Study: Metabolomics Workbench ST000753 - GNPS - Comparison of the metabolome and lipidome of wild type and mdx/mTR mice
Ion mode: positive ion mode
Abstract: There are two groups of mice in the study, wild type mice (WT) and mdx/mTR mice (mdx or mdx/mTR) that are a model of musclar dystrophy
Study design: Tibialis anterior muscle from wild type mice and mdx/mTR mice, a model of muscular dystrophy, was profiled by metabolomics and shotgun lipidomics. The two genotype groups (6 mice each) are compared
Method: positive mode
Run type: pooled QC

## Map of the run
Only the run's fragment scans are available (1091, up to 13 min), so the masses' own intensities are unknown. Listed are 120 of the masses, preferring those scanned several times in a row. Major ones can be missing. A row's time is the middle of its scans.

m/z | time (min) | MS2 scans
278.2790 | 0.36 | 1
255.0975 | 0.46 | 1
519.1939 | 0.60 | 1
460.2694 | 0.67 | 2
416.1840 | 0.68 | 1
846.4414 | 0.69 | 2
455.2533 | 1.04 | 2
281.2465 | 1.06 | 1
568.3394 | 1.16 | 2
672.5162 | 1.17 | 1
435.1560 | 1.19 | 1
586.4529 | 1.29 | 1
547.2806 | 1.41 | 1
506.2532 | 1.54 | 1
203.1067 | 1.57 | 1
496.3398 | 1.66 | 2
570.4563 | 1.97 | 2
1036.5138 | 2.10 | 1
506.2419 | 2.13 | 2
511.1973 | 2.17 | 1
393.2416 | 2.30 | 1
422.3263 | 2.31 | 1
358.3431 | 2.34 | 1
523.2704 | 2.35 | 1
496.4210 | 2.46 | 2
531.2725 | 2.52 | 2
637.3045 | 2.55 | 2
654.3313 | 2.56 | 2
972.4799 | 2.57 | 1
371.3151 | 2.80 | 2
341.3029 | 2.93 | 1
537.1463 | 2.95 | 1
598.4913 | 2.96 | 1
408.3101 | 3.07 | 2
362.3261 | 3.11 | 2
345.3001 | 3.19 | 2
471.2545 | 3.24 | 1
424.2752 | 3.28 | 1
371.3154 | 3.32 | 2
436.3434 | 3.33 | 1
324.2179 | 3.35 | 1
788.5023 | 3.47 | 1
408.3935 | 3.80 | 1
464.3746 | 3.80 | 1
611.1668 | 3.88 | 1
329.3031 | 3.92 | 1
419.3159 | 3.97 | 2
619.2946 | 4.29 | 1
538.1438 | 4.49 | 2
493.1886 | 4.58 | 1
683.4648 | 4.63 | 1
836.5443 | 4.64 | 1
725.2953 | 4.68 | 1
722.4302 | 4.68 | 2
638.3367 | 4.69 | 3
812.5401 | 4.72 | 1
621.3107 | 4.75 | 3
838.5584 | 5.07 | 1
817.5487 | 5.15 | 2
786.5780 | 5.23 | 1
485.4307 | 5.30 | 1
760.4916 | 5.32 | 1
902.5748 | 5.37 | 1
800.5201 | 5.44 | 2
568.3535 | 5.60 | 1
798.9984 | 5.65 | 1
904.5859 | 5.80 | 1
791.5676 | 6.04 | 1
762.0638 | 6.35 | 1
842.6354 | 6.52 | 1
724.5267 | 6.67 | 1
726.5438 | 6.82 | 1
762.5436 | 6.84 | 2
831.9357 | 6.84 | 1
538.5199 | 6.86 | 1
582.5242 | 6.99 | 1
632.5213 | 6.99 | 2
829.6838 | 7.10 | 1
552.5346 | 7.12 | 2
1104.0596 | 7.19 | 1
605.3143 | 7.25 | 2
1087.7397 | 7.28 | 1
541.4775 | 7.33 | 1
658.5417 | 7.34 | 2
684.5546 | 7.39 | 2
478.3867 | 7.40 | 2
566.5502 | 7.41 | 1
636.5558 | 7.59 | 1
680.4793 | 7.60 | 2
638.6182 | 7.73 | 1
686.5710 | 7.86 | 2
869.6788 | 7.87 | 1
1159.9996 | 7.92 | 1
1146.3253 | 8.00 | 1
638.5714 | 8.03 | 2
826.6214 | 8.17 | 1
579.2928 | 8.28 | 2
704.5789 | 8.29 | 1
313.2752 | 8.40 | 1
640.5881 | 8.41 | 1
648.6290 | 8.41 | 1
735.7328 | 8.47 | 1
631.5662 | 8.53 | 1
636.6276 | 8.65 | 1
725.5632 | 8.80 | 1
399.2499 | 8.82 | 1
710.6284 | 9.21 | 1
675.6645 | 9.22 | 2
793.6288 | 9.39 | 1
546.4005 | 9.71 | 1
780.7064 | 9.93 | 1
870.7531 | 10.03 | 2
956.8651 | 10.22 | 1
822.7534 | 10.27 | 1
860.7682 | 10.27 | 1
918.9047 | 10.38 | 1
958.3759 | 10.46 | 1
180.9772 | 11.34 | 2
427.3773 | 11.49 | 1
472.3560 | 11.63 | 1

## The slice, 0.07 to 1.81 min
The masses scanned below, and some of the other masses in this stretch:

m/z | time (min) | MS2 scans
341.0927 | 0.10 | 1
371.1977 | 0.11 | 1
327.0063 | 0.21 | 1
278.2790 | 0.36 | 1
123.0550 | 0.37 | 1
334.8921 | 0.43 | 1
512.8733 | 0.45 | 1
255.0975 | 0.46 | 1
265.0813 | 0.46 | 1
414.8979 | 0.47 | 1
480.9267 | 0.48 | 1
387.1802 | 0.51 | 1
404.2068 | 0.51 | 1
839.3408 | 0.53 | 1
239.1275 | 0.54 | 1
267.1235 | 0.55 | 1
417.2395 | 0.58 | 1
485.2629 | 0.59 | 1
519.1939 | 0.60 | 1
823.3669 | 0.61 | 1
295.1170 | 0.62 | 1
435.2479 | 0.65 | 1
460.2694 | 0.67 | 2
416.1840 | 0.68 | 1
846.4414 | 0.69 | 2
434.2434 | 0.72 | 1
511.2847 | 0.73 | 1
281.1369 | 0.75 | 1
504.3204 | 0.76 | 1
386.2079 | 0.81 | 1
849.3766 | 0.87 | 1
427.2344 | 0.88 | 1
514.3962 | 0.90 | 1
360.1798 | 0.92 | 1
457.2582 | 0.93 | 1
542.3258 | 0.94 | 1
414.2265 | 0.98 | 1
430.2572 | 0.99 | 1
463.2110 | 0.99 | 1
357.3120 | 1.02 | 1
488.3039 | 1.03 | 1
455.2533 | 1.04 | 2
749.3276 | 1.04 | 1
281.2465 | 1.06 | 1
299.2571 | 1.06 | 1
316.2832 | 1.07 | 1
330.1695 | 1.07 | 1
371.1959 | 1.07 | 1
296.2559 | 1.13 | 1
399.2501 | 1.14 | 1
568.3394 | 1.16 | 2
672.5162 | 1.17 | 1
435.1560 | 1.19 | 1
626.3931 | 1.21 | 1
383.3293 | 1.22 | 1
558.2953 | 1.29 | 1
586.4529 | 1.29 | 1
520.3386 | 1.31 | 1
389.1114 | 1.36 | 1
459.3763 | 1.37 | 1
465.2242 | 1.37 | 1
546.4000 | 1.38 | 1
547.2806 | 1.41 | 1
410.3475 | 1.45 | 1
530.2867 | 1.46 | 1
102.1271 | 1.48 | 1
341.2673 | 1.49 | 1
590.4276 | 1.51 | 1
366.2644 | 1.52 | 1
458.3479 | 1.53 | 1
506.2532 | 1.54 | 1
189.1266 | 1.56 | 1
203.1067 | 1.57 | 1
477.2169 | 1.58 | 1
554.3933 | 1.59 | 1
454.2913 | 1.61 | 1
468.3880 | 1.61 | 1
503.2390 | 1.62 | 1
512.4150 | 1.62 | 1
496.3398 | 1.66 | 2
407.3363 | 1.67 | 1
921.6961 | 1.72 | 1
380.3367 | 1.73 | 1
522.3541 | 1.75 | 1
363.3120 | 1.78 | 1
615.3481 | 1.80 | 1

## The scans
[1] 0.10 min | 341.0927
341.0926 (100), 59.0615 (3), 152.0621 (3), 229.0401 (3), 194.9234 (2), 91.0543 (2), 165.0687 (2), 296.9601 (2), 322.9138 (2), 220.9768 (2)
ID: Ion C19H18O4P+, likely [M+H]+ of C19H17O4P; structure open.

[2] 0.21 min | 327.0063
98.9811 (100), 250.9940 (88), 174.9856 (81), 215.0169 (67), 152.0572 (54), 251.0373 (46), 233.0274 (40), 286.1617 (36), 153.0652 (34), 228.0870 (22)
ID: No annotation.

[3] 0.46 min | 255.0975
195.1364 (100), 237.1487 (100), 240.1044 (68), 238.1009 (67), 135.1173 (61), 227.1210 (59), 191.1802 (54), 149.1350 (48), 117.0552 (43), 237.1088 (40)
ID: Fragments with one fitting formula: 117.0552 C5H9O3+.

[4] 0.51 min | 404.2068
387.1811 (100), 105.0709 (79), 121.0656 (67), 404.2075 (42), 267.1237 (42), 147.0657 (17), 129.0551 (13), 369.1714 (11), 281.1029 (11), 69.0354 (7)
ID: Ion C22H30NO6+, likely [M+NH4]+ of C22H26O6; structure open.
Annotated peaks: 404.2075 C22H30NO6+ precursor; 387.1811 C22H27O6+; 369.1714 C22H25O5+; 281.1029 C14H17O6+; 267.1237 C14H19O5+; 147.0657 C6H11O4+; 129.0551 C6H9O3+; 121.0656 C8H9O+; 105.0709 C8H9+
Candidates for C22H26O6 [M+NH4]+, with the chance of each: Cc1ccc(C2OC3COC(c4ccc(C)cc4)OC3C(C(O)CO)O2)cc1 (0.47); Cc1cccc(C2OC3COC(c4cccc(C)c4)OC3C(C(O)CO)O2)c1 (0.06); Cc1ccccc1C1OC2COC(c3ccccc3C)OC2C(C(O)CO)O1 (0.05); Cc1ccc(C2OCC(C3OC(c4ccc(C)cc4)OC3C(O)CO)O2)cc1 (0.04); none of these (0.38)

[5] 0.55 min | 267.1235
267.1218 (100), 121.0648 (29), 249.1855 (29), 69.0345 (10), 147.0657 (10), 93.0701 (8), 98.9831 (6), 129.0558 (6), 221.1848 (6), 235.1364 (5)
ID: Mass differences fit C6H10O4 to 121.0648. Fragments with one fitting formula: 93.0701 C7H9+, 69.0345 C4H5O+.

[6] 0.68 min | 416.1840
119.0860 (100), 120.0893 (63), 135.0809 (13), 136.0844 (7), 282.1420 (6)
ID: Fragments with one fitting formula: 135.0809 C9H11O+, 119.0860 C9H11+. Ranked ion formulas (unconfirmed): C18H30N3O6S+, score 0.11.

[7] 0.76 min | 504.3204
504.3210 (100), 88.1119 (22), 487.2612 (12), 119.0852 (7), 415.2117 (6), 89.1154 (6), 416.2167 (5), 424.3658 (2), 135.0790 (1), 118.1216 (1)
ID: Fragments with one fitting formula: 119.0852 C9H11+, 88.1119 C5H14N+.

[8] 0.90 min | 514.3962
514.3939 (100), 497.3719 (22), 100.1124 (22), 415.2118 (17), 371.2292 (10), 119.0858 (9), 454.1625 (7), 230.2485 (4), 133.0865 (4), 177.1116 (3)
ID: Ion formula probably C25H56NO9+. A better scan would help confirm this.

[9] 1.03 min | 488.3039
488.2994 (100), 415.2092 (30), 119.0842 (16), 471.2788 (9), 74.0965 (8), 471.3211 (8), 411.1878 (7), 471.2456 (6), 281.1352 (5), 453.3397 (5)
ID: Mass differences fit NH3 to 471.2788. Fragments with one fitting formula: 74.0965 C4H12N+.

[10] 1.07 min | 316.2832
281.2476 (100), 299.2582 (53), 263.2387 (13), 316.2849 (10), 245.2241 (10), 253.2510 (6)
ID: Ion C18H38NO3+, likely [M+NH4]+ of C18H34O3; structure open. Class: Fatty Acyls.
Annotated peaks: 316.2849 C18H38NO3+ precursor; 299.2582 C18H35O3+; 281.2476 C18H33O2+; 263.2387 C18H31O+
Candidates for C18H34O3 [M+NH4]+, with the chance of each: 10-Oxooctadecanoic acid, CCCCCCCCC(=O)CCCCCCCCC(=O)O (0.19); FA 18:1+1O, CCCCCCCCC1OC1CCCCCCCC(=O)O (0.13); 9-Oxooctadecanoic acid, CCCCCCCCCC(=O)CCCCCCCC(=O)O (0.10); 8-oxo-octadecanoic acid, CCCCCCCCCCC(=O)CCCCCCC(=O)O (0.03); 12-Oxooctadecanoic acid, CCCCCCC(=O)CCCCCCCCCCC(=O)O (0.03); none of these (0.52)

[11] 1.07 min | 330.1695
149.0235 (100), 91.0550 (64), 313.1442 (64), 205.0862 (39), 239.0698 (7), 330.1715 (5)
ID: Benzyl butyl phthalate, CCCCOC(=O)c1ccccc1C(=O)OCc1ccccc1 or a close isomer (C19H20O4, [M+NH4]+). Class: Benzene and substituted derivatives.
Annotated peaks: 330.1715 C19H24NO4+ precursor; 313.1442 C19H21O4+; 205.0862 C12H13O3+; 149.0235 C8H5O3+; 91.0550 C7H7+

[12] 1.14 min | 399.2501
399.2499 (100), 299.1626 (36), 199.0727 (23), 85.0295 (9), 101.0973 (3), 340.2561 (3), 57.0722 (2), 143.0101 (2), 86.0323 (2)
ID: [M+H]+ of C18H39O7P: Tri(butoxyethyl)phosphate, CCCCOCCOP(=O)(OCCOCCCC)OCCOCCCC. Class: Organic phosphoric acids and derivatives.
Annotated peaks: 399.2499 C18H40O7P+ precursor; 299.1626 C12H28O6P+ (*OP(=O)(OCCOCCCC)OCCOCCCC); 199.0727 C6H16O5P+; 143.0101 C2H8O5P+
Candidates for C18H39O7P [M+H]+, with the chance of each: Tri(butoxyethyl)phosphate, CCCCOCCOP(=O)(OCCOCCCC)OCCOCCCC (0.94); none of these (0.06)

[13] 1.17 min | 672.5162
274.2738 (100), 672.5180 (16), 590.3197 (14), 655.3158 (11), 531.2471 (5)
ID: Ranked ion formulas (unconfirmed): C41H70NO6+, score 0.11.

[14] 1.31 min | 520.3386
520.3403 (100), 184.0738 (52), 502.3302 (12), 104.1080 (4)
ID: [M+H]+ of LPC 18:2, C26H50NO7P (rule-based lipid annotation). The chain is known only by its carbons and double bonds.
Annotated peaks: 520.3403 C26H51NO7P+ precursor; 502.3302 C26H49NO6P+; 184.0738 C5H15NO4P+; 104.1080 C5H14NO+

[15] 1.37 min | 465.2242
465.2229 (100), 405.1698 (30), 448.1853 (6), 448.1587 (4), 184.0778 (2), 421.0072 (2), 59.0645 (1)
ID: Ranked ion formulas (unconfirmed): C21H38O9P+, score 0.23.

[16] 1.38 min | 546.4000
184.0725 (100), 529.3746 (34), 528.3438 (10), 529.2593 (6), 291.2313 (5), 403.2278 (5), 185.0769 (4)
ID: Mass differences fit NH3 to 529.3746.

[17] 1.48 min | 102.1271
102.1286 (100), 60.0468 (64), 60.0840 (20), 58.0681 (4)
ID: Ion formula probably C6H16N+.

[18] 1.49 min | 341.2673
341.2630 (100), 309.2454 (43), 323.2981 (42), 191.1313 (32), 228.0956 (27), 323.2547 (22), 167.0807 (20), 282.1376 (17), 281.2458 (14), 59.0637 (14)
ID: Ion formula probably C20H37O4+.

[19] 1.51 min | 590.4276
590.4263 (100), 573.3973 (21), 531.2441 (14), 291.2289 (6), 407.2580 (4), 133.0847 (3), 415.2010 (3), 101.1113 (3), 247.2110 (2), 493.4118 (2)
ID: Ion formula probably C31H60NO9+. A better scan would help confirm this.

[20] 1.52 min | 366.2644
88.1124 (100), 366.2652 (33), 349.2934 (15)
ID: Ion formula probably C21H36NO4+.
Annotated peaks: 366.2652 C21H36NO4+ precursor; 88.1124 C5H14N+
Candidates for C21H35NO4 [M+H]+, with the chance of each: CCCCCCCCCCCCNC(Cc1ccc(O)c(O)c1)C(=O)O (0.07); none of these (0.93)

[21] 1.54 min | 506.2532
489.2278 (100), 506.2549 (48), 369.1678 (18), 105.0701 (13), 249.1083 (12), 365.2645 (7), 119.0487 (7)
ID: Ion formula probably C30H36NO6+.
Annotated peaks: 506.2549 C30H36NO6+ precursor; 489.2278 C30H33O6+; 369.1678 C22H25O5+; 119.0487 C8H7O+; 105.0701 C8H9+

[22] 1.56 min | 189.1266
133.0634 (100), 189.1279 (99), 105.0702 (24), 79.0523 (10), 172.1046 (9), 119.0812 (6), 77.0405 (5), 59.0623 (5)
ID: Ion formula probably C13H17O+. This spectrum alone may not be enough to confirm it.

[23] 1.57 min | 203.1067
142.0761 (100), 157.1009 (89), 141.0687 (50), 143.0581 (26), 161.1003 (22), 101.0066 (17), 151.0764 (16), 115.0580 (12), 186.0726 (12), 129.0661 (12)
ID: Mass differences fit CH2O2 to 157.1009. Fragments with one fitting formula: 157.1009 C12H13+, 151.0764 C9H11O2+.

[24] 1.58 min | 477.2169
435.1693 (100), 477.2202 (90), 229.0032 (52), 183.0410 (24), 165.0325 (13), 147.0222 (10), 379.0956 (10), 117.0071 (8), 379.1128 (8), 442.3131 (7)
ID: Ion formula probably C22H39O7P2+.
Annotated peaks: 477.2202 C22H39O7P2+ precursor; 435.1693 C19H33O7P2+; 229.0032 C5H11O6P2+

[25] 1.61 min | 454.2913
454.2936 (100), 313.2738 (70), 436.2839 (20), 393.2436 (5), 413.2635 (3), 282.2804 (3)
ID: Fragments are those of a lysophosphatidylethanolamine. Mass fits LPE 16:0, C21H44NO7P, as [M+H]+. The spectrum gives chain length, not branching or attachment site.
Annotated peaks: 454.2936 C21H45NO7P+ precursor; 436.2839 C21H43NO6P+; 313.2738 C19H37O3+; 282.2804 C18H36NO+

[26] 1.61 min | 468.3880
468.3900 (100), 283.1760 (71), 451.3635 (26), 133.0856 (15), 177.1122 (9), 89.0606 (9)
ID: Ion C24H54NO7+, likely [M+NH4]+ of C24H50O7; structure open. Class: Organooxygen compounds.
Annotated peaks: 468.3900 C24H54NO7+ precursor; 451.3635 C24H51O7+; 283.1760 C12H27O7+
Candidates for C24H50O7 [M+NH4]+, with the chance of each: Hexaethylene glycol monododecyl ether, CCCCCCCCCCCCOCCOCCOCCOCCOCCOCCO (0.45); CCCCCCCCCCC(C)OCCOCCOCCOCCOCCOCCO (in silico) (0.04); CCCCCCCC(CCCC)OCCOCCOCCOCCOCCOCCO (0.03); none of these (0.48)

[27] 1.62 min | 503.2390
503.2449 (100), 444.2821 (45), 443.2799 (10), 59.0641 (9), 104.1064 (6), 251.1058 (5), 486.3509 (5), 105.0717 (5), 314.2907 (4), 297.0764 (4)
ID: Fragments with one fitting formula: 104.1064 C5H14NO+.

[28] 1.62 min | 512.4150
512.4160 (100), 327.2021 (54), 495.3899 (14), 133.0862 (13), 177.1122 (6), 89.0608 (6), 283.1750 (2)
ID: Ion C26H58NO8+, likely [M+NH4]+ of C26H54O8; structure open. Class: Organooxygen compounds.
Annotated peaks: 512.4160 C26H58NO8+ precursor; 495.3899 C26H55O8+; 327.2021 C14H31O8+; 283.1750 C12H27O7+; 177.1122 C8H17O4+; 133.0862 C6H13O3+
Candidates for C26H54O8 [M+NH4]+, with the chance of each: Dodecylheptaglycol, CCCCCCCCCCCCOCCOCCOCCOCCOCCOCCOCCO (0.18); CCCCCCCCCCC(C)OCCOCCOCCOCCOCCOCCOCCO (in silico) (0.07); CCCCCCCC(CCCC)OCCOCCOCCOCCOCCOCCOCCO (0.06); none of these (0.69)

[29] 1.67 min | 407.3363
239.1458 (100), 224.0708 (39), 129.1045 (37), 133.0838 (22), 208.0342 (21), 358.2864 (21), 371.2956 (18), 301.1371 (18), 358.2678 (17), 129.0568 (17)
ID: Ion formula probably C22H47O6+.

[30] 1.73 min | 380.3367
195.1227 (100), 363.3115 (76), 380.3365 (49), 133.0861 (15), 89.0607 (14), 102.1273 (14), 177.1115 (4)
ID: [M+NH4]+ of C20H42O5; probably 3,6,9,12-Tetraoxatetracosan-1-ol, CCCCCCCCCCCCOCCOCCOCCOCCO or a near isomer. Class: Organooxygen compounds.
Annotated peaks: 380.3365 C20H46NO5+ precursor; 363.3115 C20H43O5+; 195.1227 C8H19O5+

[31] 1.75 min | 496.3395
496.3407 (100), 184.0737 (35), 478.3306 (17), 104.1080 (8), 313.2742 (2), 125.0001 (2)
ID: Level 3: LPC 16:0 | C24H50NO7P | [M+H]+.
Annotated peaks: 496.3407 C24H51NO7P+ precursor; 478.3306 C24H49NO6P+; 313.2742 C19H37O3+; 184.0737 C5H15NO4P+; 125.0001 C2H6O4P+; 104.1080 C5H14NO+

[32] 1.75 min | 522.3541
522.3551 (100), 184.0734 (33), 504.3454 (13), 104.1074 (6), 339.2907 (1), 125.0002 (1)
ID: LPC 18:1, C26H52NO7P, [M+H]+; lysophosphatidylcholine by its class-specific fragments.
Annotated peaks: 522.3551 C26H53NO7P+ precursor; 504.3454 C26H51NO6P+; 339.2907 C21H39O3+; 184.0734 C5H15NO4P+; 125.0002 C2H6O4P+; 104.1074 C5H14NO+

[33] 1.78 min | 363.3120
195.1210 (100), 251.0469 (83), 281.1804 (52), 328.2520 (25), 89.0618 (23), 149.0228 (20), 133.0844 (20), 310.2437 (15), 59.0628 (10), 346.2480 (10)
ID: Elutes with scan 30, and together they fit one molecule, C20H42O5, as [M+NH4]+ there and [M+H]+ here. The ion is then C20H43O5+.

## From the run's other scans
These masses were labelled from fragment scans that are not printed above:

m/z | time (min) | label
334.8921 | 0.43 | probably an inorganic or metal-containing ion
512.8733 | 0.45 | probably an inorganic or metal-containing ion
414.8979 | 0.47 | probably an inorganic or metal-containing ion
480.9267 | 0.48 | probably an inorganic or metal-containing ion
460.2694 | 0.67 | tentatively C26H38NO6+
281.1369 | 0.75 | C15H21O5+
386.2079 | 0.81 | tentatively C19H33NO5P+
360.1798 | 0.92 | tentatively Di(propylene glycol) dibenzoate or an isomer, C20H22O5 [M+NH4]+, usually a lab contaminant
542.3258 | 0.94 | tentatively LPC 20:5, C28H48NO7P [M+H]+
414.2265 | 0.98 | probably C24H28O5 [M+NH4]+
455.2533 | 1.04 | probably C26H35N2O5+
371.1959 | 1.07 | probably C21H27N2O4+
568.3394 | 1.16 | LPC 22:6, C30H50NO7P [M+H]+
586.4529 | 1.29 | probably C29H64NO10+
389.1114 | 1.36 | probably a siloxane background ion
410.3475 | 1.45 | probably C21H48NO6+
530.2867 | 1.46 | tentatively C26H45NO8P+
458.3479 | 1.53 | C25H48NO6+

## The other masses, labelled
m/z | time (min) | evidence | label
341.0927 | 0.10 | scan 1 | probably C19H17O4P [M+H]+
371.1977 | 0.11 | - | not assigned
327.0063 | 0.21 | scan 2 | not assigned
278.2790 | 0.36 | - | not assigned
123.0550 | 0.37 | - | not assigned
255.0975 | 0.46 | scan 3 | not assigned
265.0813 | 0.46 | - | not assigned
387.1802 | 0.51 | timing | probably [M+H]+ of the molecule that gives 404.2068 (C22H26O6)
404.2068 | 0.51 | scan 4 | probably C22H26O6 [M+NH4]+
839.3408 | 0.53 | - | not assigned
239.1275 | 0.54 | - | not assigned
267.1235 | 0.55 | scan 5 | not assigned
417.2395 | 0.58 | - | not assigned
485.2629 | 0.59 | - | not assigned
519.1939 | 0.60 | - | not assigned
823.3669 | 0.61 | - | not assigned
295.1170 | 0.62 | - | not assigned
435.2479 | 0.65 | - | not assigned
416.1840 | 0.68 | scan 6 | not assigned
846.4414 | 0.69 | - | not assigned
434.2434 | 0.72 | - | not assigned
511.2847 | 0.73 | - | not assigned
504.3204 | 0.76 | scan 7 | not assigned
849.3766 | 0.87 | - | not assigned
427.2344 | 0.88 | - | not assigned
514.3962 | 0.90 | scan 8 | tentatively C25H56NO9+
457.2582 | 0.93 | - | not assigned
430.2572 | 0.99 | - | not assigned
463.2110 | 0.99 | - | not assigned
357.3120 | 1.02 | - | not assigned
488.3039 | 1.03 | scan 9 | not assigned
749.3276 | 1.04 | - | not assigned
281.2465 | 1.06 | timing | probably [M+H-H2O]+ of the molecule that gives 316.2832 (C18H34O3)
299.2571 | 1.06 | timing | probably [M+H]+ of the molecule that gives 316.2832 (C18H34O3)
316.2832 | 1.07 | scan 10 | probably C18H34O3 [M+NH4]+
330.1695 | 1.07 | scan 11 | Benzyl butyl phthalate or an isomer, C19H20O4 [M+NH4]+, usually a lab contaminant
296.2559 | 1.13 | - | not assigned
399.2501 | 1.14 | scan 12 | Tri(butoxyethyl)phosphate, C18H39O7P [M+H]+, usually a lab contaminant
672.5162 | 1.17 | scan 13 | not assigned
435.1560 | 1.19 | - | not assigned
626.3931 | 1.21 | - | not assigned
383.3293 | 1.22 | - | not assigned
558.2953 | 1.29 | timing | probably [M+K]+ of the molecule that gives 520.3386 (LPC 18:2)
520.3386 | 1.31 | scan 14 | LPC 18:2, C26H50NO7P [M+H]+
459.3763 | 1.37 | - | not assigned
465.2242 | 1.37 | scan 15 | not assigned
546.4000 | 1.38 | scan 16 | not assigned
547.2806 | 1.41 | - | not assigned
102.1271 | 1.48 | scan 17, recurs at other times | tentatively C6H16N+ (perhaps background, or a peak's tail)
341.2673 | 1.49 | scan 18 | tentatively C20H37O4+
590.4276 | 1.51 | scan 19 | tentatively C31H60NO9+
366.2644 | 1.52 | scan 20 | tentatively C21H36NO4+
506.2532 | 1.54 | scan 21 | tentatively C30H36NO6+
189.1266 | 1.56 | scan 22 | tentatively C13H17O+
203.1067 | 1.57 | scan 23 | not assigned
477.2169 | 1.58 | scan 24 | tentatively C22H39O7P2+
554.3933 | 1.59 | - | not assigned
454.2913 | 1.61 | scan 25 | LPE 16:0, C21H44NO7P [M+H]+
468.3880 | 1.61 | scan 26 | probably C24H50O7 [M+NH4]+
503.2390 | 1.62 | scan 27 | not assigned
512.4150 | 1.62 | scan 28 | probably C26H54O8 [M+NH4]+
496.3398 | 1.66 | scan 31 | LPC 16:0, C24H50NO7P [M+H]+
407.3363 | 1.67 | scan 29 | tentatively C22H47O6+
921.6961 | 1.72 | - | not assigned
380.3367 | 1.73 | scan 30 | likely 3,6,9,12-Tetraoxatetracosan-1-ol or an isomer, C20H42O5 [M+NH4]+, usually a lab contaminant
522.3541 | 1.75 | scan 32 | LPC 18:1, C26H52NO7P [M+H]+
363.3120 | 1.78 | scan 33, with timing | probably [M+H]+ of the molecule that gives 380.3367 (likely 3,6,9,12-Tetraoxatetracosan-1-ol or an isomer), usually a lab contaminant
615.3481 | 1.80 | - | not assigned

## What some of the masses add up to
- At 0.51 min, 2 masses probably come from one molecule, C22H26O6: 404.2068 [M+NH4]+ and 387.1802 [M+H]+.
- At 1.07 min, 3 masses probably come from one molecule, C18H34O3: 316.2832 [M+NH4]+, 299.2571 [M+H]+ and 281.2465 [M+H-H2O]+.
- At 1.31 min, 2 masses probably come from one molecule, LPC 18:2 (C26H50NO7P): 520.3386 [M+H]+ and 558.2953 [M+K]+.
- At 1.73 min, 2 masses probably come from one molecule, likely 3,6,9,12-Tetraoxatetracosan-1-ol or an isomer (C20H42O5), usually a lab contaminant: 380.3367 [M+NH4]+ and 363.3120 [M+H]+.